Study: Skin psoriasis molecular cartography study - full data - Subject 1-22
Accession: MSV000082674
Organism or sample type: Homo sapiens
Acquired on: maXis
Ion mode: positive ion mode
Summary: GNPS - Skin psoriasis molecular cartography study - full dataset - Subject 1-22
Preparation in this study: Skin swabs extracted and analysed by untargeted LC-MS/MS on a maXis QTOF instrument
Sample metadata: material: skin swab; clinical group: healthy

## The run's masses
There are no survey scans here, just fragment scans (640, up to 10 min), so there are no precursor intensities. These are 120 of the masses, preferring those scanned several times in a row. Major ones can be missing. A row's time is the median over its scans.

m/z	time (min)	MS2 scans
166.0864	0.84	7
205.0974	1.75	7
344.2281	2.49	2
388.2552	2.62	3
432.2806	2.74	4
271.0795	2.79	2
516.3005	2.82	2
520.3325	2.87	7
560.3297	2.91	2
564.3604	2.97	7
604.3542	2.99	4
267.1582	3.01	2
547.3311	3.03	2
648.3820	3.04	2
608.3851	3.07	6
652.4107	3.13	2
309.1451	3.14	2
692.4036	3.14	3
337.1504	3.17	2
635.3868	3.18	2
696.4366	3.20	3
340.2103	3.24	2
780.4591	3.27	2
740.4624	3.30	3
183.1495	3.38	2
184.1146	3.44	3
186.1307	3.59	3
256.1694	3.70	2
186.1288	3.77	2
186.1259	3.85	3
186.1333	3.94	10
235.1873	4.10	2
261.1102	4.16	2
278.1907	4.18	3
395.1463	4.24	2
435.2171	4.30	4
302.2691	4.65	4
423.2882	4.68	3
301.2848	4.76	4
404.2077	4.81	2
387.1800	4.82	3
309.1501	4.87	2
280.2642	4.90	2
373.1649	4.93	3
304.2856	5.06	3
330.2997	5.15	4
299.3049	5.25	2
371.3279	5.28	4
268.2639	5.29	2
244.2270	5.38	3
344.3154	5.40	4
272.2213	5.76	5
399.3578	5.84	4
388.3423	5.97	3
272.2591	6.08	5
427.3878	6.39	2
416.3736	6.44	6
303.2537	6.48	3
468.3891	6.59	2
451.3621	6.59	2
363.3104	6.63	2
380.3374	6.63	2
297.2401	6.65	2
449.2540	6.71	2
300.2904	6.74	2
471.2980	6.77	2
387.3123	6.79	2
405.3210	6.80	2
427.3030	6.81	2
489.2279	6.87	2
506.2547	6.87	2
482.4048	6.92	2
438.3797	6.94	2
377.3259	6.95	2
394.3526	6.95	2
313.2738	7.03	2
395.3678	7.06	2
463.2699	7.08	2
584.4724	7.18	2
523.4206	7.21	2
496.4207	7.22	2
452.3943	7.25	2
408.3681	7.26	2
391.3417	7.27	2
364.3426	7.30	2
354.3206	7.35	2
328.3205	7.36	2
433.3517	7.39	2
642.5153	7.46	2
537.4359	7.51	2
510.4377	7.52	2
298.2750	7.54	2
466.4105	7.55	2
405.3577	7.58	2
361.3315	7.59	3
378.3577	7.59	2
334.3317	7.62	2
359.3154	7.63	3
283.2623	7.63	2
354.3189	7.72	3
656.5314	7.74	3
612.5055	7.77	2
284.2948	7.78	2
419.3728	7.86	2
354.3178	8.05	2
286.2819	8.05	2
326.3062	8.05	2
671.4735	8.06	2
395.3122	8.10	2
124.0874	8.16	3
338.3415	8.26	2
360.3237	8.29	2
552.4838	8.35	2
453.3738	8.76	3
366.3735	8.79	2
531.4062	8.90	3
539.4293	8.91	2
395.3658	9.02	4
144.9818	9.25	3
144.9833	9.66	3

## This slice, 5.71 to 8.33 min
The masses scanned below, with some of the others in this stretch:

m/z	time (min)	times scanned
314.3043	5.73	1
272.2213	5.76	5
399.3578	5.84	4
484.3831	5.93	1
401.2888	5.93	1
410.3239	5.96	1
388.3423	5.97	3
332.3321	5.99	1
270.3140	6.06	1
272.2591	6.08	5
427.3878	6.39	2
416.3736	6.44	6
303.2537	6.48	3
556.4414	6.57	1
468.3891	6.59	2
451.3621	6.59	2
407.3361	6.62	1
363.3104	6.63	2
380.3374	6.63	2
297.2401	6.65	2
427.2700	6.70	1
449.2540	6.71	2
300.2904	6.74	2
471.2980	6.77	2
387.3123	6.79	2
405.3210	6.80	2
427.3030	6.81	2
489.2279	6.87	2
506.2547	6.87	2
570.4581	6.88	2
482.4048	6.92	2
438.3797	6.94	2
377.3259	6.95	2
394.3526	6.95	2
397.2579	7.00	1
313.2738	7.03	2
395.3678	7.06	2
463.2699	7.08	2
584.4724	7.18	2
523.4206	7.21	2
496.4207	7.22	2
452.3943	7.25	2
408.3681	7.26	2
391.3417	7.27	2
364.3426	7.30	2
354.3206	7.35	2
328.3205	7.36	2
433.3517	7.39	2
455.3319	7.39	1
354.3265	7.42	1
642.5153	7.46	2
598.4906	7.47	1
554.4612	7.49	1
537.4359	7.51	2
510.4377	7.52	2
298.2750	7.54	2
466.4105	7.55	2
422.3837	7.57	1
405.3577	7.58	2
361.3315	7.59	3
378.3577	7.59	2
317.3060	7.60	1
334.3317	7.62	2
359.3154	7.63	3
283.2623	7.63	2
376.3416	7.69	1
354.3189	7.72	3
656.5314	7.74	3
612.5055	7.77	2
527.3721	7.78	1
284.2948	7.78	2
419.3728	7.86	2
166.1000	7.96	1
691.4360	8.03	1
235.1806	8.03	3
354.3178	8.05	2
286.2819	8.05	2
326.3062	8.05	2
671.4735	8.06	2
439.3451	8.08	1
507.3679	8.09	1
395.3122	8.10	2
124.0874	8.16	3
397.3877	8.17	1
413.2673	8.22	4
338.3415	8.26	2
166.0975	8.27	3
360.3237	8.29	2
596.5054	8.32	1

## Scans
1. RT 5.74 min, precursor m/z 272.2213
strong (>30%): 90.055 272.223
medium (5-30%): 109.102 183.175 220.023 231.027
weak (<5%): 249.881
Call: [M+H]+ of C15H29NO3; probably 2-(dodecanoylamino)propanoic acid, CCCCCCCCCCCC(=O)NC(C)C(=O)O or a near isomer. Estimated probability 0.79.
Structure candidates for C15H29NO3 [M+H]+, most likely first:
2-(dodecanoylamino)propanoic acid, CCCCCCCCCCCC(=O)NC(C)C(=O)O: 0.39
N-Dodecanoyl-N-methylglycine, CCCCCCCCCCCC(=O)N(C)CC(=O)O: 0.17
not listed: 0.44
Peak formulas, by exact mass:
m/z 90.055 C3H8NO2+
m/z 109.102 C8H13+
m/z 183.175 C12H23O+ (loss of C3H7NO2)
m/z 272.223 C15H30NO3+ (precursor)

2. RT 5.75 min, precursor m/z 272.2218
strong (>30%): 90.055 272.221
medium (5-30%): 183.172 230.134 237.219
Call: C15H30NO3+; most likely C15H29NO3 as [M+H]+. No structure assigned. Estimated probability 0.75.
Peak formulas, by exact mass:
m/z 90.055 C3H8NO2+
m/z 272.221 C15H30NO3+ (precursor)

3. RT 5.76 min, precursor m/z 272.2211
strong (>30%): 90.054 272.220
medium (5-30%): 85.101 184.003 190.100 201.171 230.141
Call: [M+H]+ of C15H29NO3; a weak lead is N-Dodecanoyl-N-methylglycine, CCCCCCCCCCCC(=O)N(C)CC(=O)O or something close to it. Estimated probability 0.63.
Peak formulas, by exact mass:
m/z 85.101 C6H13+
m/z 90.054 C3H8NO2+
m/z 272.220 C15H30NO3+ (precursor)

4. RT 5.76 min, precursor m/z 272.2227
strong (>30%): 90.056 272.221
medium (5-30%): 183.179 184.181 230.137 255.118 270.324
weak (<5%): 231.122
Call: C15H30NO3+; most likely C15H29NO3 as [M+H]+. No structure assigned. Estimated probability 0.85. Likely class: Carboxylic acids and derivatives. A better scan would help confirm this.
Structure candidates for C15H29NO3 [M+H]+, most likely first:
N-Dodecanoyl-N-methylglycine, CCCCCCCCCCCC(=O)N(C)CC(=O)O: 0.34
not listed: 0.66
Peak formulas, by exact mass:
m/z 90.056 C3H8NO2+
m/z 272.221 C15H30NO3+ (precursor)

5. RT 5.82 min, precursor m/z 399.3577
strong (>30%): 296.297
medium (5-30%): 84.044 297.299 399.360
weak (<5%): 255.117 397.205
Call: [M+H]+ of C23H46N2O3; probably pendecamaine, CCCCCCCCCCCCCCCC(=O)NCCC[N+](C)(C)CC(=O)[O-] or a near isomer. Estimated probability 0.79.
Peak formulas, by exact mass:
m/z 84.044 C4H6NO+
m/z 296.297 C19H38NO+
m/z 399.360 C23H47N2O3+ (precursor)

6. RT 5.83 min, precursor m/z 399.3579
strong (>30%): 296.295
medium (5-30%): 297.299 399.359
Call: [M+H]+ of C23H46N2O3; probably pendecamaine, CCCCCCCCCCCCCCCC(=O)NCCC[N+](C)(C)CC(=O)[O-] or a near isomer. A better scan would help confirm this. Estimated probability 0.76.
Peak formulas, by exact mass:
m/z 296.295 C19H38NO+
m/z 399.359 C23H47N2O3+ (precursor)

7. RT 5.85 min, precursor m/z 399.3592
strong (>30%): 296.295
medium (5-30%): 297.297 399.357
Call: [M+H]+ of C23H46N2O3; probably pendecamaine, CCCCCCCCCCCCCCCC(=O)NCCC[N+](C)(C)CC(=O)[O-] or a near isomer. A better scan would help confirm this. Estimated probability 0.76.
Peak formulas, by exact mass:
m/z 296.295 C19H38NO+
m/z 399.357 C23H47N2O3+ (precursor)

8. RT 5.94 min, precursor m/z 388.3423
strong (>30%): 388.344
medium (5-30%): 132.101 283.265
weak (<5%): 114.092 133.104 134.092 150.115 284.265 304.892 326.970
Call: Ion formula probably C22H46NO4+. A better scan would help confirm this.

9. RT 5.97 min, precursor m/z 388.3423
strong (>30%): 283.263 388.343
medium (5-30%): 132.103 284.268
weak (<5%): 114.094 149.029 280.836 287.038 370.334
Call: Ion formula probably C22H46NO4+. A better scan would help confirm this. Estimated probability 0.77.
Peak formulas, by exact mass:
m/z 132.103 C6H14NO2+
m/z 283.263 C18H35O2+
m/z 388.343 C22H46NO4+ (precursor)

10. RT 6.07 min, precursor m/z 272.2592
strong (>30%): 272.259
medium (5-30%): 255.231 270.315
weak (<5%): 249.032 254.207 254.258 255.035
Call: Ion formula probably C16H34NO2+.

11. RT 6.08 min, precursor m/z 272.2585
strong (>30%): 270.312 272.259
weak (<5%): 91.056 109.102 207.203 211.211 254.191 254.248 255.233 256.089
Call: Ion formula C16H34NO2+; adduct and structure open. A better scan would help confirm this.

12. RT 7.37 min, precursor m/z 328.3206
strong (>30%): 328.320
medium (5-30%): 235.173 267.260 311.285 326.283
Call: Ion formula C20H42NO2+; adduct and structure open. A better scan would help confirm this.

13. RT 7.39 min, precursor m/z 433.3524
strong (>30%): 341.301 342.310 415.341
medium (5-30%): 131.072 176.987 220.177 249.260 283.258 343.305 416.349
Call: Ion formula probably C24H49O6+. A better scan would help confirm this. Much of the strong signal is not assigned to this ion.

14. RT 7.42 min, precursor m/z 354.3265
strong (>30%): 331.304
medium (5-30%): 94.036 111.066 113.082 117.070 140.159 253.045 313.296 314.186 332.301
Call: Low-mass fragments fit 117.070 C9H9+, 111.066 C4H7N4+.

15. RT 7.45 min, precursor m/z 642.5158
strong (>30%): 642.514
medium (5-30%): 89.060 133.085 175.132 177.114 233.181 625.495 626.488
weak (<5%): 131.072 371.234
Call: Ion formula probably C33H72NO10+. Estimated probability 0.75.
Peak formulas, by exact mass:
m/z 89.060 C4H9O2+
m/z 133.085 C6H13O3+
m/z 175.132 C9H19O3+
m/z 177.114 C11H15NO+•
m/z 626.488 C32H68NO10+ (loss of CH4)
m/z 642.514 C33H72NO10+ (precursor)

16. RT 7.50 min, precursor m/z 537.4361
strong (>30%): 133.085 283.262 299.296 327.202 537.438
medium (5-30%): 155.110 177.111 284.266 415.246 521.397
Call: Ion formula probably C29H61O8+. Estimated probability 0.83.
Structure candidates for C29H60O8 [M+H]+, most likely first:
CCCCCCCCCCCCCCCOCCOCCOCCOCCOCCOCCOCCO: 0.08
CCCCCCCCC(CCCCCC)OCCOCCOCCOCCOCCOCCOCCO: 0.07
CC(C)(C)OCCCCCCCCCCCCCOCCOCCOCCOCCOCCOCCO: 0.04
not listed: 0.81
Peak formulas, by exact mass:
m/z 283.262 C18H35O2+
m/z 299.296 C19H39O2+
m/z 327.202 C14H31O8+
m/z 537.438 C29H61O8+ (precursor)

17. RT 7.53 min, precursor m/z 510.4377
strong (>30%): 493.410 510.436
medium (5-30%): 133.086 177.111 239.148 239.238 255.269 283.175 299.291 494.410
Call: [M+NH4]+ of C27H56O7; a weak lead is CCCCCCCCCCCCCCCOCCOCCOCCOCCOCCOCCO or something close to it. Estimated probability 0.60.
Peak formulas, by exact mass:
m/z 239.148 C10H23O6+
m/z 239.238 C16H31O+
m/z 255.269 C17H35O+
m/z 283.175 C12H27O7+
m/z 493.410 C27H57O7+ (loss of NH3)
m/z 510.436 C27H60NO7+ (precursor)

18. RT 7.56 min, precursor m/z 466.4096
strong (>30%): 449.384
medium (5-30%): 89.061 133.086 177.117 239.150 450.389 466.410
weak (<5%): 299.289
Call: Ion formula probably C25H56NO6+. Another ion of the same compound would help confirm this. Estimated probability 0.87.
Peak formulas, by exact mass:
m/z 239.150 C10H23O6+
m/z 449.384 C25H53O6+ (loss of NH3)
m/z 466.410 C25H56NO6+ (precursor)

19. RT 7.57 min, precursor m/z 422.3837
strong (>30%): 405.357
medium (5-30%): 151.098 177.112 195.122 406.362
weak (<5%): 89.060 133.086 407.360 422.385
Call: [M+NH4]+ of C23H48O5; a weak lead is 2-[2-[2-(2-pentadecoxyethoxy)ethoxy]ethoxy]ethanol, CCCCCCCCCCCCCCCOCCOCCOCCOCCO or something close to it. Estimated probability 0.65. Likely class: Organooxygen compounds.
Peak formulas, by exact mass:
m/z 195.122 C8H19O5+
m/z 405.357 C23H49O5+ (loss of NH3)
m/z 422.385 C23H52NO5+ (precursor)

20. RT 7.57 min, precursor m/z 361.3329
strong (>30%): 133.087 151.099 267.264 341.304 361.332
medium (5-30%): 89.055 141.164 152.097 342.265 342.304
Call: C21H45O4+; most likely C21H44O4 as [M+H]+. No structure assigned. Much of the strong signal is not assigned to this ion.

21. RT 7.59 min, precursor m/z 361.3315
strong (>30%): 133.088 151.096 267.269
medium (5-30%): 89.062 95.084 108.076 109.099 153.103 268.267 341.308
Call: [M+H]+ of C21H44O4; a weak lead is 2-[2-(2-pentadecoxyethoxy)ethoxy]ethanol, CCCCCCCCCCCCCCCOCCOCCOCCO or something close to it. A better scan would help confirm this. Estimated probability 0.50.
Peak formulas, by exact mass:
m/z 151.096 C6H15O4+
m/z 267.269 C18H35O+

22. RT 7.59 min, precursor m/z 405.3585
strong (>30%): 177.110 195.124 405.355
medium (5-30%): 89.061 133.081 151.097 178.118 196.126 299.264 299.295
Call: Appears at about the same time as scan 19, and together they fit one molecule, C23H48O5, as [M+NH4]+ there and [M+H]+ here. So this ion is probably C23H49O5+.
Structure candidates for C23H48O5 [M+H]+, most likely first:
2-[2-[2-(2-pentadecoxyethoxy)ethoxy]ethoxy]ethanol, CCCCCCCCCCCCCCCOCCOCCOCCOCCO: 0.25
1-[2-[2-[2-(2-heptoxyethoxy)ethoxy]ethoxy]ethoxy]octane, CCCCCCCCOCCOCCOCCOCCOCCCCCCC: 0.03
2-[2-[2-(4-tridecoxybutoxy)ethoxy]ethoxy]ethanol, CCCCCCCCCCCCCOCCCCOCCOCCOCCO: 0.03
not listed: 0.69
Peak formulas, by exact mass:
m/z 151.097 C6H15O4+
m/z 195.124 C8H19O5+
m/z 299.295 C19H39O2+
m/z 405.355 C23H49O5+ (precursor)

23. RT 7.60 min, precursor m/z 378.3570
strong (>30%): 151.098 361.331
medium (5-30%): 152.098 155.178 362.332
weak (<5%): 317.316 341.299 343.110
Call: Comes out with scan 21, and together they fit one molecule, C21H44O4, as [M+H]+ there and [M+NH4]+ here. The ion is then C21H48NO4+.
Structure candidates for C21H44O4 [M+NH4]+, most likely first:
2-[2-(2-pentadecoxyethoxy)ethoxy]ethanol, CCCCCCCCCCCCCCCOCCOCCOCCO: 0.41
CCC(C)CCCCCCCCCCCOCCOCCOCCO (in silico): 0.03
not listed: 0.56
Peak formulas, by exact mass:
m/z 155.178 C11H23+
m/z 361.331 C21H45O4+ (loss of NH3)

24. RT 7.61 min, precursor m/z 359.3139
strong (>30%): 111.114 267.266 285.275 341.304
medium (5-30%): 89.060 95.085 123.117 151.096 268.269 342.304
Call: Tentatively the lipid MG 18:0 (C21H42O4, [M+H]+). A better scan would help confirm this. Estimated probability 0.54.
Peak formulas, by exact mass:
m/z 95.085 C7H11+
m/z 123.117 C9H15+
m/z 151.096 C6H15O4+
m/z 267.266 C18H35O+ (loss of C3H8O3)
m/z 341.304 C21H41O3+ (loss of H2O)

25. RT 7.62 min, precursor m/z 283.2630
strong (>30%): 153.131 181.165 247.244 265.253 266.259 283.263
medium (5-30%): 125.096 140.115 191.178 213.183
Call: Ion formula C18H35O2+; adduct and structure open.

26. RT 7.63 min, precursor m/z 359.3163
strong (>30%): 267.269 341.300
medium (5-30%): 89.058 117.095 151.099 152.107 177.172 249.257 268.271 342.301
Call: Ion formula probably C21H43O4+. Much of the strong signal is not assigned to this ion.

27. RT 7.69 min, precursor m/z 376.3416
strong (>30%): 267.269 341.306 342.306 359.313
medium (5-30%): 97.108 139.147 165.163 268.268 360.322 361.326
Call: Appears at about the same time as scan 24, and the two masses fit one molecule, C21H42O4, as [M+H]+ there and [M+NH4]+ here. Likely the lipid MG 18:0 (C21H42O4, [M+NH4]+). Estimated probability 0.71.
Peak formulas, by exact mass:
m/z 139.147 C10H19+
m/z 165.163 C12H21+
m/z 267.269 C18H35O+
m/z 341.306 C21H41O3+ (loss of H2O + NH3)
m/z 359.313 C21H43O4+ (loss of NH3)

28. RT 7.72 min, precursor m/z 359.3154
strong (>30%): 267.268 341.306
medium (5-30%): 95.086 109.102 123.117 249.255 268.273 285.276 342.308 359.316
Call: Comes out with scan 27, and the two masses fit one molecule, C21H42O4, as [M+NH4]+ there and [M+H]+ here. That would make the ion C21H43O4+.
Peak formulas, by exact mass:
m/z 95.086 C7H11+
m/z 109.102 C8H13+
m/z 123.117 C9H15+
m/z 267.268 C18H35O+ (loss of C3H8O3)
m/z 341.306 C21H41O3+ (loss of H2O)
m/z 359.316 C21H43O4+ (precursor)

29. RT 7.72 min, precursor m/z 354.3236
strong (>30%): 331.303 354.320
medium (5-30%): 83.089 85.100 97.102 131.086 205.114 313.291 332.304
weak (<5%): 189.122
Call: Low-mass fragments fit 131.086 C10H11+, 97.102 C7H13+.

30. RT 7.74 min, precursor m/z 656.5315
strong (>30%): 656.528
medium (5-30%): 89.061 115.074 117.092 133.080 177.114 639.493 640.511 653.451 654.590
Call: Ion formula probably C34H74NO10+.

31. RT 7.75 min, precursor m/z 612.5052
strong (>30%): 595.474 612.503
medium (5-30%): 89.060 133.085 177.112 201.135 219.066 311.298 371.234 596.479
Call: Ion formula probably C32H70NO9+. Estimated probability 0.75.
Peak formulas, by exact mass:
m/z 595.474 C32H67O9+ (loss of NH3)
m/z 612.503 C32H70NO9+ (precursor)

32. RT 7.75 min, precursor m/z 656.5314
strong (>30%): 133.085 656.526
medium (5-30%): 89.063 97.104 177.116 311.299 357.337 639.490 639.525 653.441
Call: C34H74NO10+; most likely C34H70O10 as [M+NH4]+. No structure assigned.

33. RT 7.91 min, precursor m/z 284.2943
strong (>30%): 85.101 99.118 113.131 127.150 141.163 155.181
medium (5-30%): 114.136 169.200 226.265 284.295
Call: Ion formula C18H38NO+; adduct and structure open. A better scan would help confirm this.

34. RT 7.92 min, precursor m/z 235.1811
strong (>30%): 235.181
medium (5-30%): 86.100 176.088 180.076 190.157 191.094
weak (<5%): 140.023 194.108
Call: Ion formula probably C14H23N2O+.

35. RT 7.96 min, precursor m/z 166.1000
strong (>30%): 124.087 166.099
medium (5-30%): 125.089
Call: Ion formula probably C6H17NO2P+. A better scan would help confirm this. Estimated probability 0.72.

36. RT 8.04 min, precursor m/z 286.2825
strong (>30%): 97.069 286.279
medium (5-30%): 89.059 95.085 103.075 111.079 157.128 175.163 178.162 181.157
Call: No confident match or formula.

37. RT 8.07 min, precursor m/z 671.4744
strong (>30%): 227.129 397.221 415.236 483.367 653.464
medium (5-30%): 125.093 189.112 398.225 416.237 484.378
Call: Ion formula probably C37H67O10+.
Peak formulas, by exact mass:
m/z 189.112 C9H17O4+
m/z 227.129 C12H19O4+
m/z 397.221 C21H33O7+
m/z 415.236 C21H35O8+
m/z 483.367 C28H51O6+
m/z 653.464 C37H65O9+ (loss of H2O)

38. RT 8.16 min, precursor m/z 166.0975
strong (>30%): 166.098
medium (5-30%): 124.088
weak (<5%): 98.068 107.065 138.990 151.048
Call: C8H12N3O+; most likely C8H11N3O as [M+H]+. No structure assigned. Estimated probability 0.79.
Structure candidates for C8H11N3O [M+H]+, most likely first:
CC(=O)Nc1nc(N)ccc1C (in silico): 0.10
CC(=O)Nc1cc(C)cc(N)n1 (in silico): 0.03
CC(=O)Nc1ccc(C)c(N)n1 (in silico): 0.03
not listed: 0.84
Peak formulas, by exact mass:
m/z 124.088 C6H10N3+ (loss of C2H2O)
m/z 166.098 C8H12N3O+ (precursor)

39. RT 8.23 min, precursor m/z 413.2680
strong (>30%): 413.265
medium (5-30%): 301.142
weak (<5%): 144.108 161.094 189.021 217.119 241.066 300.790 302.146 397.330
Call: [M+Na]+ of C24H38O4; a weak lead is Diisooctyl phthalate, CC(C)CCCCCOC(=O)c1ccccc1C(=O)OCCCCCC(C)C or something close to it.

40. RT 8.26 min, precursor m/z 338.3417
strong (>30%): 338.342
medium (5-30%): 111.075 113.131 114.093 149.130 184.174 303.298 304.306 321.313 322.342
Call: Tentatively the lipid FA 22:1 amide (C22H43NO, [M+H]+).

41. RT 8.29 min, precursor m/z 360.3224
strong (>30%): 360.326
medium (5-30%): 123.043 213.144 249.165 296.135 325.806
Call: Appears at about the same time as scan 40, and together they fit one molecule, C22H43NO, as [M+H]+ there and [M+Na]+ here. So this ion is probably C22H43NNaO+.

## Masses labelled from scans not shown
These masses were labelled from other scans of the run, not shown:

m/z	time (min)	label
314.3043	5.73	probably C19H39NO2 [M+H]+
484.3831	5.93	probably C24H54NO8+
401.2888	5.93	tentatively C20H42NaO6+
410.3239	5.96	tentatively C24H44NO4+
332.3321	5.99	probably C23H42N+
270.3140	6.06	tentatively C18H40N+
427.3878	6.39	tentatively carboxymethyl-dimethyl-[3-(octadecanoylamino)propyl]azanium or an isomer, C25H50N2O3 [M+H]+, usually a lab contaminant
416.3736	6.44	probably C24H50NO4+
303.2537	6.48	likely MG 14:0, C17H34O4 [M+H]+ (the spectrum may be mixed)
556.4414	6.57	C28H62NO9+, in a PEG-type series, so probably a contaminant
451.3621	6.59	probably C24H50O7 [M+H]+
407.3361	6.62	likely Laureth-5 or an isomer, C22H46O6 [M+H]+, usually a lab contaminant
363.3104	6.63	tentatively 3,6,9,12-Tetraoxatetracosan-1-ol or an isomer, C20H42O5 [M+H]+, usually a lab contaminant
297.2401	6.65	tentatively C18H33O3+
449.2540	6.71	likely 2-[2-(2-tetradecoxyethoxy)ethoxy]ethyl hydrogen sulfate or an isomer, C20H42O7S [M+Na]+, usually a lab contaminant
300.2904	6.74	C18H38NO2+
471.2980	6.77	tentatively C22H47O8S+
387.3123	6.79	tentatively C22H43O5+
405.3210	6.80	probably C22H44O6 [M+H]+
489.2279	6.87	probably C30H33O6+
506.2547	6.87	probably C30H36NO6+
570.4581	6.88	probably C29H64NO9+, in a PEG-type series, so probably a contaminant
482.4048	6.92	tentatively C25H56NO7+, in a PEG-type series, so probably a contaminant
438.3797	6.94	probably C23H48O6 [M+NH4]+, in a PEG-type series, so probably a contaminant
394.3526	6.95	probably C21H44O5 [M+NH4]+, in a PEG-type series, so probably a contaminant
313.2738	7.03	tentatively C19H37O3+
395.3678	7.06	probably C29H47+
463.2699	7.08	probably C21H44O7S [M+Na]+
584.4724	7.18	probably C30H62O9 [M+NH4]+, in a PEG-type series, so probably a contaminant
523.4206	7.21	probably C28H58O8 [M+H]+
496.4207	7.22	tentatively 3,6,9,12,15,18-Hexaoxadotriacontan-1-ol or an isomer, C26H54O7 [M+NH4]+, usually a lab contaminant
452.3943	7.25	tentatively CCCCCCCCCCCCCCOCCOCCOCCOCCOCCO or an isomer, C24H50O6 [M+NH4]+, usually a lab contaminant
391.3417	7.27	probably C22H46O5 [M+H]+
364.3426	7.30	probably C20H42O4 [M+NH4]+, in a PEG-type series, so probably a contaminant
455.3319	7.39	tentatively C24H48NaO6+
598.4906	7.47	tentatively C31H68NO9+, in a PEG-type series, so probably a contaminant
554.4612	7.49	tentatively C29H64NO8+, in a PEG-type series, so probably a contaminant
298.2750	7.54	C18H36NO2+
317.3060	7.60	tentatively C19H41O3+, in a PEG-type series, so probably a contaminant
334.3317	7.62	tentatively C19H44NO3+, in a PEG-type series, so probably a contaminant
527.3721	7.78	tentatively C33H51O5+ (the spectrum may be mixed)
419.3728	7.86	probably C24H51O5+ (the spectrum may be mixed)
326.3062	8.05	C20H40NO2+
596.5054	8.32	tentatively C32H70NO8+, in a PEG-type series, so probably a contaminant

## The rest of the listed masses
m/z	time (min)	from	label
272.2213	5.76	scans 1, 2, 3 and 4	likely 2-(dodecanoylamino)propanoic acid or an isomer, C15H29NO3 [M+H]+
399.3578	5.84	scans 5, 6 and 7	likely pendecamaine or an isomer, C23H46N2O3 [M+H]+, usually a lab contaminant
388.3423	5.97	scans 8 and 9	tentatively C22H46NO4+
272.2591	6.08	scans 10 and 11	tentatively C16H34NO2+
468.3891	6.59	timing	probably [M+NH4]+ of the molecule that gives 451.3621 (C24H50O7)
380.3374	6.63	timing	probably [M+NH4]+ of the molecule that gives 363.3104 (tentatively 3,6,9,12-Tetraoxatetracosan-1-ol or an isomer), usually a lab contaminant
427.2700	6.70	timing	probably [M+H]+ of the molecule that gives 449.2540 (C20H42O7S), usually a lab contaminant
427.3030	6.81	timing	probably [M+Na]+ of the molecule that gives 405.3210 (C22H44O6)
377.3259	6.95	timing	probably [M+H]+ of the molecule that gives 394.3526 (C21H44O5), in a PEG-type series, so probably a contaminant
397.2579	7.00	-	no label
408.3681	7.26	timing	probably [M+NH4]+ of the molecule that gives 391.3417 (C22H46O5)
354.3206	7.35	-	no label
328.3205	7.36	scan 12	probably C20H42NO2+
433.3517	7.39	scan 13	tentatively C24H49O6+ (the spectrum may be mixed)
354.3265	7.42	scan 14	no label
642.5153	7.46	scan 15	tentatively C33H72NO10+, in a PEG-type series, so probably a contaminant
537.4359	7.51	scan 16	tentatively C29H61O8+, in a PEG-type series, so probably a contaminant
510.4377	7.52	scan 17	tentatively CCCCCCCCCCCCCCCOCCOCCOCCOCCOCCOCCO or an isomer, C27H56O7 [M+NH4]+, usually a lab contaminant
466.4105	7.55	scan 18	tentatively C25H56NO6+, in a PEG-type series, so probably a contaminant
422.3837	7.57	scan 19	tentatively 2-[2-[2-(2-pentadecoxyethoxy)ethoxy]ethoxy]ethanol or an isomer, C23H48O5 [M+NH4]+, usually a lab contaminant
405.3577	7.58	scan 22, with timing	probably [M+H]+ of the molecule that gives 422.3837 (C23H48O5), usually a lab contaminant
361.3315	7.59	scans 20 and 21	tentatively 2-[2-(2-pentadecoxyethoxy)ethoxy]ethanol or an isomer, C21H44O4 [M+H]+, usually a lab contaminant
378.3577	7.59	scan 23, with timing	probably [M+NH4]+ of the molecule that gives 361.3315 (tentatively 2-[2-(2-pentadecoxyethoxy)ethoxy]ethanol or an isomer), usually a lab contaminant
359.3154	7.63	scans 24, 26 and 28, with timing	probably [M+H]+ of the molecule that gives 376.3416 (likely MG 18:0)
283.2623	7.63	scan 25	probably C18H35O2+
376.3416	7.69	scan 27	likely MG 18:0, C21H42O4 [M+NH4]+
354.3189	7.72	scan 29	no label
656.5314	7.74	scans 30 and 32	probably C34H70O10 [M+NH4]+, in a PEG-type series, so probably a contaminant
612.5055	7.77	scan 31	tentatively C32H70NO9+, in a PEG-type series, so probably a contaminant
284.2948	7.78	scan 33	probably C18H38NO+
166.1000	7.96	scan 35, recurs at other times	tentatively C6H17NO2P+ (perhaps background, or a peak's tail)
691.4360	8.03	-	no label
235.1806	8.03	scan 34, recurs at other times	tentatively C14H23N2O+ (perhaps background, or a peak's tail)
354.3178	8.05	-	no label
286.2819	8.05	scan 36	no label
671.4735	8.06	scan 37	tentatively C37H67O10+
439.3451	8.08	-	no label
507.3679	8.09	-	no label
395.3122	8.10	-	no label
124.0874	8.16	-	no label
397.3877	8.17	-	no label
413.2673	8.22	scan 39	tentatively Diisooctyl phthalate or an isomer, C24H38O4 [M+Na]+, usually a lab contaminant
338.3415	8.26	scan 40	tentatively FA 22:1 amide, C22H43NO [M+H]+, usually a lab contaminant
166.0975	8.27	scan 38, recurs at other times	probably C8H11N3O [M+H]+ (perhaps background, or a peak's tail)
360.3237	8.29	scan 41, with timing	probably [M+Na]+ of the molecule that gives 338.3415 (tentatively FA 22:1 amide), usually a lab contaminant

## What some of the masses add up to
- At 6.59 min, 2 masses probably come from one molecule, C24H50O7: 451.3621 [M+H]+ and 468.3891 [M+NH4]+.
- At 6.63 min, 2 masses probably come from one molecule, tentatively 3,6,9,12-Tetraoxatetracosan-1-ol or an isomer (C20H42O5), usually a lab contaminant: 363.3104 [M+H]+ and 380.3374 [M+NH4]+.
- At 6.71 min, 2 masses probably come from one molecule, likely 2-[2-(2-tetradecoxyethoxy)ethoxy]ethyl hydrogen sulfate or an isomer (C20H42O7S), usually a lab contaminant: 449.2540 [M+Na]+ and 427.2700 [M+H]+.
- At 6.80 min, 2 masses probably come from one molecule, C22H44O6: 405.3210 [M+H]+ and 427.3030 [M+Na]+.
- At 6.95 min, 2 masses probably come from one molecule, C21H44O5, in a PEG-type series, so probably a contaminant: 394.3526 [M+NH4]+ and 377.3259 [M+H]+.
- At 7.27 min, 2 masses probably come from one molecule, C22H46O5: 391.3417 [M+H]+ and 408.3681 [M+NH4]+.
- At 7.57 min, 2 masses probably come from one molecule, tentatively 2-[2-[2-(2-pentadecoxyethoxy)ethoxy]ethoxy]ethanol or an isomer (C23H48O5), usually a lab contaminant: 422.3837 [M+NH4]+ and 405.3577 [M+H]+.
- At 7.59 min, 2 masses probably come from one molecule, tentatively 2-[2-(2-pentadecoxyethoxy)ethoxy]ethanol or an isomer (C21H44O4), usually a lab contaminant: 361.3315 [M+H]+ and 378.3577 [M+NH4]+.
- At 7.69 min, 2 masses probably come from one molecule, likely MG 18:0 (C21H42O4): 376.3416 [M+NH4]+ and 359.3154 [M+H]+.
- At 8.26 min, 2 masses probably come from one molecule, tentatively FA 22:1 amide (C22H43NO), usually a lab contaminant: 338.3415 [M+H]+ and 360.3237 [M+Na]+.